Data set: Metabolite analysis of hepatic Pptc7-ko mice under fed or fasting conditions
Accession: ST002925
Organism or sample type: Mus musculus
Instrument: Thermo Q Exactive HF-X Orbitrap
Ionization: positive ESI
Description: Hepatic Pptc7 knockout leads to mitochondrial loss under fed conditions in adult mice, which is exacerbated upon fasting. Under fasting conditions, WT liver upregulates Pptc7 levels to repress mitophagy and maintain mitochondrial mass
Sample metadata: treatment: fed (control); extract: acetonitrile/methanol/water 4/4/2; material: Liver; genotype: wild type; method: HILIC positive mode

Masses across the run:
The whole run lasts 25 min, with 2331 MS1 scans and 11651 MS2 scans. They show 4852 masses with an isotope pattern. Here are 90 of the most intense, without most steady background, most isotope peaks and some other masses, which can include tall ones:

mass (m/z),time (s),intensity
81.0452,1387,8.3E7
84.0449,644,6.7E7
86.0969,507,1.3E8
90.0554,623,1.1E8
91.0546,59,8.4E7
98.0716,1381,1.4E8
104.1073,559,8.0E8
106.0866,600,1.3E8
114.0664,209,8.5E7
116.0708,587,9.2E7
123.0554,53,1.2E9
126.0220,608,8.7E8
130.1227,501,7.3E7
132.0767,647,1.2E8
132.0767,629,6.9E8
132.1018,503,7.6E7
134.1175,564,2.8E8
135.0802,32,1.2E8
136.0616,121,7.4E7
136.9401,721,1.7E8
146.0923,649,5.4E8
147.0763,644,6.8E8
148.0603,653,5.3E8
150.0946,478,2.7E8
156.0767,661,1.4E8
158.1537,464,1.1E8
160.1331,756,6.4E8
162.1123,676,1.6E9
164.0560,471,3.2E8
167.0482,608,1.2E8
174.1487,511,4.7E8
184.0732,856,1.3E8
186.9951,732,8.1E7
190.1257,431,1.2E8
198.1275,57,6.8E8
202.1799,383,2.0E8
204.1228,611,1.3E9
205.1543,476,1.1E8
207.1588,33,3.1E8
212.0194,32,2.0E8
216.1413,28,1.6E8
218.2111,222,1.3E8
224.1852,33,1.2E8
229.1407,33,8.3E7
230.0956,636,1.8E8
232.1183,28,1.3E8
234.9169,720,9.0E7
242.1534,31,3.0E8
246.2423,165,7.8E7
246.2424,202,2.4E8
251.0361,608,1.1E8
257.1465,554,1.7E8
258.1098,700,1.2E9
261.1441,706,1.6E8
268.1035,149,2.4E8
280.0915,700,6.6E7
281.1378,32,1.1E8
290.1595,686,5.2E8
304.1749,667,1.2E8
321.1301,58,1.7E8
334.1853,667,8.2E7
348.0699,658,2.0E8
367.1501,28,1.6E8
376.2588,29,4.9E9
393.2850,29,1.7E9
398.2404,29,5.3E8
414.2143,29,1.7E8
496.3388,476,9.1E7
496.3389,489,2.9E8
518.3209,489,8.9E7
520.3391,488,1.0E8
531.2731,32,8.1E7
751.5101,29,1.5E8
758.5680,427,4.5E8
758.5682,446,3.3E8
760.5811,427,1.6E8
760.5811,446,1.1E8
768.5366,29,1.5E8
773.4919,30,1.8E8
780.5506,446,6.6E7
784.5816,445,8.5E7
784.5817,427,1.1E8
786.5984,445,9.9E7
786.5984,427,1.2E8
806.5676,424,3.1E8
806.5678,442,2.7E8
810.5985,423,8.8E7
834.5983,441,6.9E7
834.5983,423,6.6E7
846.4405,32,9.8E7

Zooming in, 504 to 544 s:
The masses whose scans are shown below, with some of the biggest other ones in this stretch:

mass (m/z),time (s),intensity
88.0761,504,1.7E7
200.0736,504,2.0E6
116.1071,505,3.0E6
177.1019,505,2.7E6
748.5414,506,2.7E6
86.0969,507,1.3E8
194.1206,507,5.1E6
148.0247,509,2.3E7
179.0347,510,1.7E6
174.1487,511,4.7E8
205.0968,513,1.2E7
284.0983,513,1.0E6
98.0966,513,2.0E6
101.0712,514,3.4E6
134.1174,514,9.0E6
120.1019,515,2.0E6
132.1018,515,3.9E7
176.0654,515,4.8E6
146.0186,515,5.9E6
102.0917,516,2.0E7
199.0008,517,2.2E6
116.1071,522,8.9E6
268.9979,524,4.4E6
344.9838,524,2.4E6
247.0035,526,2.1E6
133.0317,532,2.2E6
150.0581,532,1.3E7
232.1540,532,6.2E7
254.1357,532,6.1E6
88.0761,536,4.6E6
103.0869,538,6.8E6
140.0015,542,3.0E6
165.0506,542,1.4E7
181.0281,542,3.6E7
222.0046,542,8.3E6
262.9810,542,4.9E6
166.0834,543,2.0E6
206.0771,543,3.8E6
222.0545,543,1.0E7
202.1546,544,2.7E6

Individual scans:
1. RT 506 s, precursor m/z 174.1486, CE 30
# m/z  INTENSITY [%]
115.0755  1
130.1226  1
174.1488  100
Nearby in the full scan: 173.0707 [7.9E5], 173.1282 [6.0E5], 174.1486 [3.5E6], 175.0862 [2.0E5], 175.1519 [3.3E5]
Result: Composition C9H20NO2+; not identified further. (p = 1.00).
Peak formulas, by exact mass: 115.0755: C6H11O2+ | 130.1226: C7H16NO+ | 174.1488: C9H20NO2+ (precursor)
Structure candidates for C9H20NO2 [M]+, most likely first: Muscarine, CC1OC(C[N+](C)(C)C)CC1O: 11% | Butyrylcholine, CCCC(=O)OCC[N+](C)(C)C: 4% | other: 85%

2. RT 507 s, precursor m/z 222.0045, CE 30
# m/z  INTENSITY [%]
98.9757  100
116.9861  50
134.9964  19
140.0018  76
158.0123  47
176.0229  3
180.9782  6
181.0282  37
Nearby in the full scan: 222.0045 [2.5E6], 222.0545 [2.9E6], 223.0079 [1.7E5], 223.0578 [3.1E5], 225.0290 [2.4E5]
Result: Reads as calcium adduct ion (CaC6H9NO4Na+). (p = 0.94) The spectrum may be mixed.

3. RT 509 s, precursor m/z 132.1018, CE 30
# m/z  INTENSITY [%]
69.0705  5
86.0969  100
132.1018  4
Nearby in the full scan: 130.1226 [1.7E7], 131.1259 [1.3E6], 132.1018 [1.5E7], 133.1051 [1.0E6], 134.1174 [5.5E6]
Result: C6H14NO2+; most likely C6H13NO2 as [M+H]+. No structure assigned. (p = 0.77).
Peak formulas, by exact mass: 69.0705: C5H9+ | 86.0969: C5H12N+ | 132.1018: C6H14NO2+ (precursor)
Structure candidates for C6H13NO2 [M+H]+, most likely first: Leucine, CC(C)CC(N)C(=O)O: 32% | Isoleucine, CCC(C)C(N)C(=O)O: 8% | Norleucine, CCCCC(N)C(=O)O: 3% | other: 57%

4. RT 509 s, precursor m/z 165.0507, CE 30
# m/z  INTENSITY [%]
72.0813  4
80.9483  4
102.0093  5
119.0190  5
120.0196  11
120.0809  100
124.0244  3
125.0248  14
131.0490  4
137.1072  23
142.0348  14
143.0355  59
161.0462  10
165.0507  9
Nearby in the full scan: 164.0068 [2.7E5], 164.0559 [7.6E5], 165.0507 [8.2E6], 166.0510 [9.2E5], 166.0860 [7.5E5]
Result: Tentative composition C5H13N2S2+. Another ion of the same compound would help confirm this. Much of the strong signal is not assigned to this ion.

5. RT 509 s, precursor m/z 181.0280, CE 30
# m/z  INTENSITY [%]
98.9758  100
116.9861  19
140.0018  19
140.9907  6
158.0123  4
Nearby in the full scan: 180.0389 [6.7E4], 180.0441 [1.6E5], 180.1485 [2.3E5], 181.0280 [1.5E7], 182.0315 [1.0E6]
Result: Reads as calcium adduct ion (CaC6H9N2O2+). (p = 0.89)

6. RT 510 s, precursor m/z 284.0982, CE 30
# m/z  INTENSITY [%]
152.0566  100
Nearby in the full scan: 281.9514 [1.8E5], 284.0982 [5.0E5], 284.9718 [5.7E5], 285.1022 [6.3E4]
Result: C10H14N5O5+; most likely C10H13N5O5 as [M+H]+. No structure assigned. (p = 0.75).
Peak formulas, by exact mass: 152.0566: C5H6N5O+
Structure candidates for C10H13N5O5 [M+H]+, most likely first: Guanosine, Nc1nc2c(ncn2C2OC(CO)C(O)C2O)c(=O)[nH]1: 32% | Crotonoside, Nc1nc(O)nc2c1ncn2C1OC(CO)C(O)C1O: 5% | other: 63%

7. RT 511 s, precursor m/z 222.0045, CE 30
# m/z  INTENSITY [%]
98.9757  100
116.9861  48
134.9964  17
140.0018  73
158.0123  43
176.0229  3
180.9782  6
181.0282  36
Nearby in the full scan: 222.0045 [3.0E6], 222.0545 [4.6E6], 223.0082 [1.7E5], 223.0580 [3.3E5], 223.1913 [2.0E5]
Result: Reads as calcium adduct ion (CaC6H9NO4Na+). (p = 0.94) The spectrum may be mixed.

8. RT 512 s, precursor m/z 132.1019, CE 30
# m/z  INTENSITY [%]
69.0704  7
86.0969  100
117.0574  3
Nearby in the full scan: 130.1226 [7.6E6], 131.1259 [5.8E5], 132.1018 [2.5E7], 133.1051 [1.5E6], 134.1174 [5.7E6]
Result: Tentatively Isoleucine, CCC(C)C(N)C(=O)O or a related isomer (C6H13NO2, [M+H]+). (p = 0.53).
Peak formulas, by exact mass: 69.0704: C5H9+ | 86.0969: C5H12N+

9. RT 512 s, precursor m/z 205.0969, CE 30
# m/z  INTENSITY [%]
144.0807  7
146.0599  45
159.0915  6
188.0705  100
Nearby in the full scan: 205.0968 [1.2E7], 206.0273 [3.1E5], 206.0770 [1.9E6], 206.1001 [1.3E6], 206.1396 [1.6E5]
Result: Level 2: Tryptophan | C11H12N2O2 | [M+H]+ | NC(Cc1c[nH]c2ccccc12)C(=O)O The spectrum does not separate it from O=C(O)CNCc1c[nH]c2ccccc12.
Peak formulas, by exact mass: 144.0807: C10H10N+ | 146.0599: C9H8NO+ | 159.0915: C10H11N2+ | 188.0705: C11H10NO2+

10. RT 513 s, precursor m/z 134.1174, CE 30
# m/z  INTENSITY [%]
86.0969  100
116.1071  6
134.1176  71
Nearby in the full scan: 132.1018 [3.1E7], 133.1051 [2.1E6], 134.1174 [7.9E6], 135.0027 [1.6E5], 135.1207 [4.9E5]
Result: Composition C6H16NO2+; not identified further. (p = 1.00).
Peak formulas, by exact mass: 86.0969: C5H12N+ | 116.1071: C6H14NO+ | 134.1176: C6H16NO2+ (precursor)

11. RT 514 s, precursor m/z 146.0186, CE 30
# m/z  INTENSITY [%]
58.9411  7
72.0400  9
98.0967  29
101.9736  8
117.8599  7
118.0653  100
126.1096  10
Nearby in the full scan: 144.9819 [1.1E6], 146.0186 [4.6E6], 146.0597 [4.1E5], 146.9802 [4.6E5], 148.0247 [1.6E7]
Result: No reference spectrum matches. Formula: undetermined.

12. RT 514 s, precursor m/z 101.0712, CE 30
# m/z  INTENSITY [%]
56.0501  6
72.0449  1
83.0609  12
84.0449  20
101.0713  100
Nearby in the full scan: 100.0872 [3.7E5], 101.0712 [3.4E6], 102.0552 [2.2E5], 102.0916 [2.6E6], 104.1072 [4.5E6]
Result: Composition C4H9N2O+; not identified further. (p = 1.00).
Peak formulas, by exact mass: 56.0501: C3H6N+ | 72.0449: C3H6NO+ | 83.0609: C4H7N2+ | 84.0449: C4H6NO+ | 101.0713: C4H9N2O+ (precursor)

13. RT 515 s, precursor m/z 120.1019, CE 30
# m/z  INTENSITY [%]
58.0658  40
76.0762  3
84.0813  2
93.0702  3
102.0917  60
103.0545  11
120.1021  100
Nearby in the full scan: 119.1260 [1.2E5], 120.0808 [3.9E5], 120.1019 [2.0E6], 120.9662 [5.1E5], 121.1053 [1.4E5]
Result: C5H14NO2+; most likely C5H13NO2 as [M+H]+. No structure assigned. (p = 0.96).
Peak formulas, by exact mass: 58.0658: C3H8N+ | 76.0762: C3H10NO+ | 102.0917: C5H12NO+ | 120.1021: C5H14NO2+ (precursor)
Structure candidates for C5H13NO2 [M+H]+, most likely first: Methyldiethanolamine, CN(CCO)CCO: 40% | other: 60%

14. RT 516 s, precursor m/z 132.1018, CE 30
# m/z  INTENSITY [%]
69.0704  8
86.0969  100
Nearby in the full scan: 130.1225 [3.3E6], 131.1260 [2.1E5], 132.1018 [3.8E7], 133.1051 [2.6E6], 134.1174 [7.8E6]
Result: C6H14NO2+; most likely C6H13NO2 as [M+H]+. No structure assigned. (p = 0.81).
Peak formulas, by exact mass: 69.0704: C5H9+ | 86.0969: C5H12N+
Structure candidates for C6H13NO2 [M+H]+, most likely first: Leucine, CC(C)CC(N)C(=O)O: 32% | Isoleucine, CCC(C)C(N)C(=O)O: 10% | Norleucine, CCCCC(N)C(=O)O: 4% | other: 54%

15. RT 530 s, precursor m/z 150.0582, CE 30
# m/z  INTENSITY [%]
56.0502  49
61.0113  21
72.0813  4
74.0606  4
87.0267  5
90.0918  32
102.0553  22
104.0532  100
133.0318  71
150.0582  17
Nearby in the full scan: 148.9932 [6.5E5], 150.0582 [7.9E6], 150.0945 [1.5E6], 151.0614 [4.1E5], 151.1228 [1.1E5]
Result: Methionine, C5H11NO2S, [M+H]+, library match (level 2). SMILES CSCCC(N)C(=O)O.
Peak formulas, by exact mass: 56.0502: C3H6N+ | 61.0113: C2H5S+ | 74.0606: C3H8NO+ | 87.0267: C4H7S+ | 102.0553: C4H8NO2+ | 104.0532: C4H10NS+ | 133.0318: C5H9O2S+ | 150.0582: C5H12NO2S+ (precursor)

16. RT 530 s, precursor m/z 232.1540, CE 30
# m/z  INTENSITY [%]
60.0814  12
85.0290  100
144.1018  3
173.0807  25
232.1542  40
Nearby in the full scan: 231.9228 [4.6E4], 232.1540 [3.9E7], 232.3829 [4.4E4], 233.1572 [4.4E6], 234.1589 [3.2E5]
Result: CAR 4:0, C11H22NO4, [M]+ (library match).
Peak formulas, by exact mass: 60.0814: C3H10N+ | 85.0290: C4H5O2+ | 144.1018: C7H14NO2+ | 173.0807: C8H13O4+ | 232.1542: C11H22NO4+ (precursor)

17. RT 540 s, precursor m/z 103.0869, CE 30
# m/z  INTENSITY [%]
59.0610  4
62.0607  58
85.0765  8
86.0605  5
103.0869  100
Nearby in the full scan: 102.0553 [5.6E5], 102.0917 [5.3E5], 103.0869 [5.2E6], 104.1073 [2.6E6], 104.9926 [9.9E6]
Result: Composition C4H11N2O+; not identified further. (p = 1.00).
Peak formulas, by exact mass: 59.0610: C2H7N2+ | 62.0607: C2H8NO+ | 85.0765: C4H9N2+ | 86.0605: C4H8NO+ | 103.0869: C4H11N2O+ (precursor)

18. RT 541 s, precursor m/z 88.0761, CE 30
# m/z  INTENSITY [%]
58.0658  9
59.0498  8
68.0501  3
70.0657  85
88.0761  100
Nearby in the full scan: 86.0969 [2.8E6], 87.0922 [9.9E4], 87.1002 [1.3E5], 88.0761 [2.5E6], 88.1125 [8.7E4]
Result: C4H10NO+; most likely C4H9NO as [M+H]+. No structure assigned. (p = 0.84).
Peak formulas, by exact mass: 58.0658: C3H8N+ | 59.0498: C3H7O+ | 70.0657: C4H8N+ | 88.0761: C4H10NO+ (precursor)
Structure candidates for C4H9NO [M+H]+, most likely first: 3-aminobut-3-en-2-ol, C=C(N)C(C)O: 12% | 1-aminobut-3-en-1-ol, C=CCC(N)O: 4% | 2-methylazetidin-2-ol, CC1(O)CCN1: 4% | other: 80%

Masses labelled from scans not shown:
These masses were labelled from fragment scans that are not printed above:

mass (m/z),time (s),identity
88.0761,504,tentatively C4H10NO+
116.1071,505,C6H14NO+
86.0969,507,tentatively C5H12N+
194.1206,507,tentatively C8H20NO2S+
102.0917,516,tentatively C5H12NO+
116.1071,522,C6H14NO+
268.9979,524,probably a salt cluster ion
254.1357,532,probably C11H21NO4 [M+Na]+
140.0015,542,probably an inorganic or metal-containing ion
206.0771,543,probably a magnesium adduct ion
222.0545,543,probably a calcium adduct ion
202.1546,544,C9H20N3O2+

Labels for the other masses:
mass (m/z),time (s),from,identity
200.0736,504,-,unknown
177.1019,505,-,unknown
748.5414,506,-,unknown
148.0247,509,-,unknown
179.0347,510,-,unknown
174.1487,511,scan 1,C9H20NO2+
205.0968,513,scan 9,"putatively Tryptophan or an isomer, C11H12N2O2 [M+H]+"
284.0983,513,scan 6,probably C10H13N5O5 [M+H]+
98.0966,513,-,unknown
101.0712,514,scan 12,C4H9N2O+
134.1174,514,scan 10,C6H16NO2+
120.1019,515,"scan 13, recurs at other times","probably C5H13NO2 [M+H]+ (perhaps background, or a peak's tail)"
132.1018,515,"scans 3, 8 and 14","tentatively Isoleucine or an isomer, C6H13NO2 [M+H]+"
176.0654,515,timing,probably [M+2Na-H]+ of the molecule that gives 132.1018 (tentatively Isoleucine or an isomer)
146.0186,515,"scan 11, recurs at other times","unknown (perhaps background, or a peak's tail)"
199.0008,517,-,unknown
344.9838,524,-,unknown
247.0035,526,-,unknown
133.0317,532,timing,probably [M+H-NH3]+ of the molecule that gives 150.0581 (putatively Methionine)
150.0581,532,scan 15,"putatively Methionine, C5H11NO2S [M+H]+"
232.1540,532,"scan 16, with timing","putatively CAR 4:0, C11H22NO4 [M]+, though it may just be [M+H]+ of the molecule that gives 254.1357 (C11H21NO4)"
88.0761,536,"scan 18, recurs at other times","probably C4H9NO [M+H]+ (perhaps background, or a peak's tail)"
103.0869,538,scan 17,C4H11N2O+
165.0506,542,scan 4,tentatively C5H13N2S2+ (the spectrum may be mixed)
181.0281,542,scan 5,probably a calcium adduct ion
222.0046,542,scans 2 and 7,probably a calcium adduct ion
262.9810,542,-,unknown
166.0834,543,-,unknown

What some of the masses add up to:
- At 515 s, 2 masses probably come from one molecule, tentatively Isoleucine or an isomer (C6H13NO2): 132.1018 [M+H]+ and 176.0654 [M+2Na-H]+.
- At 532 s, 2 masses probably come from one molecule, putatively Methionine (C5H11NO2S): 150.0581 [M+H]+ and 133.0317 [M+H-NH3]+.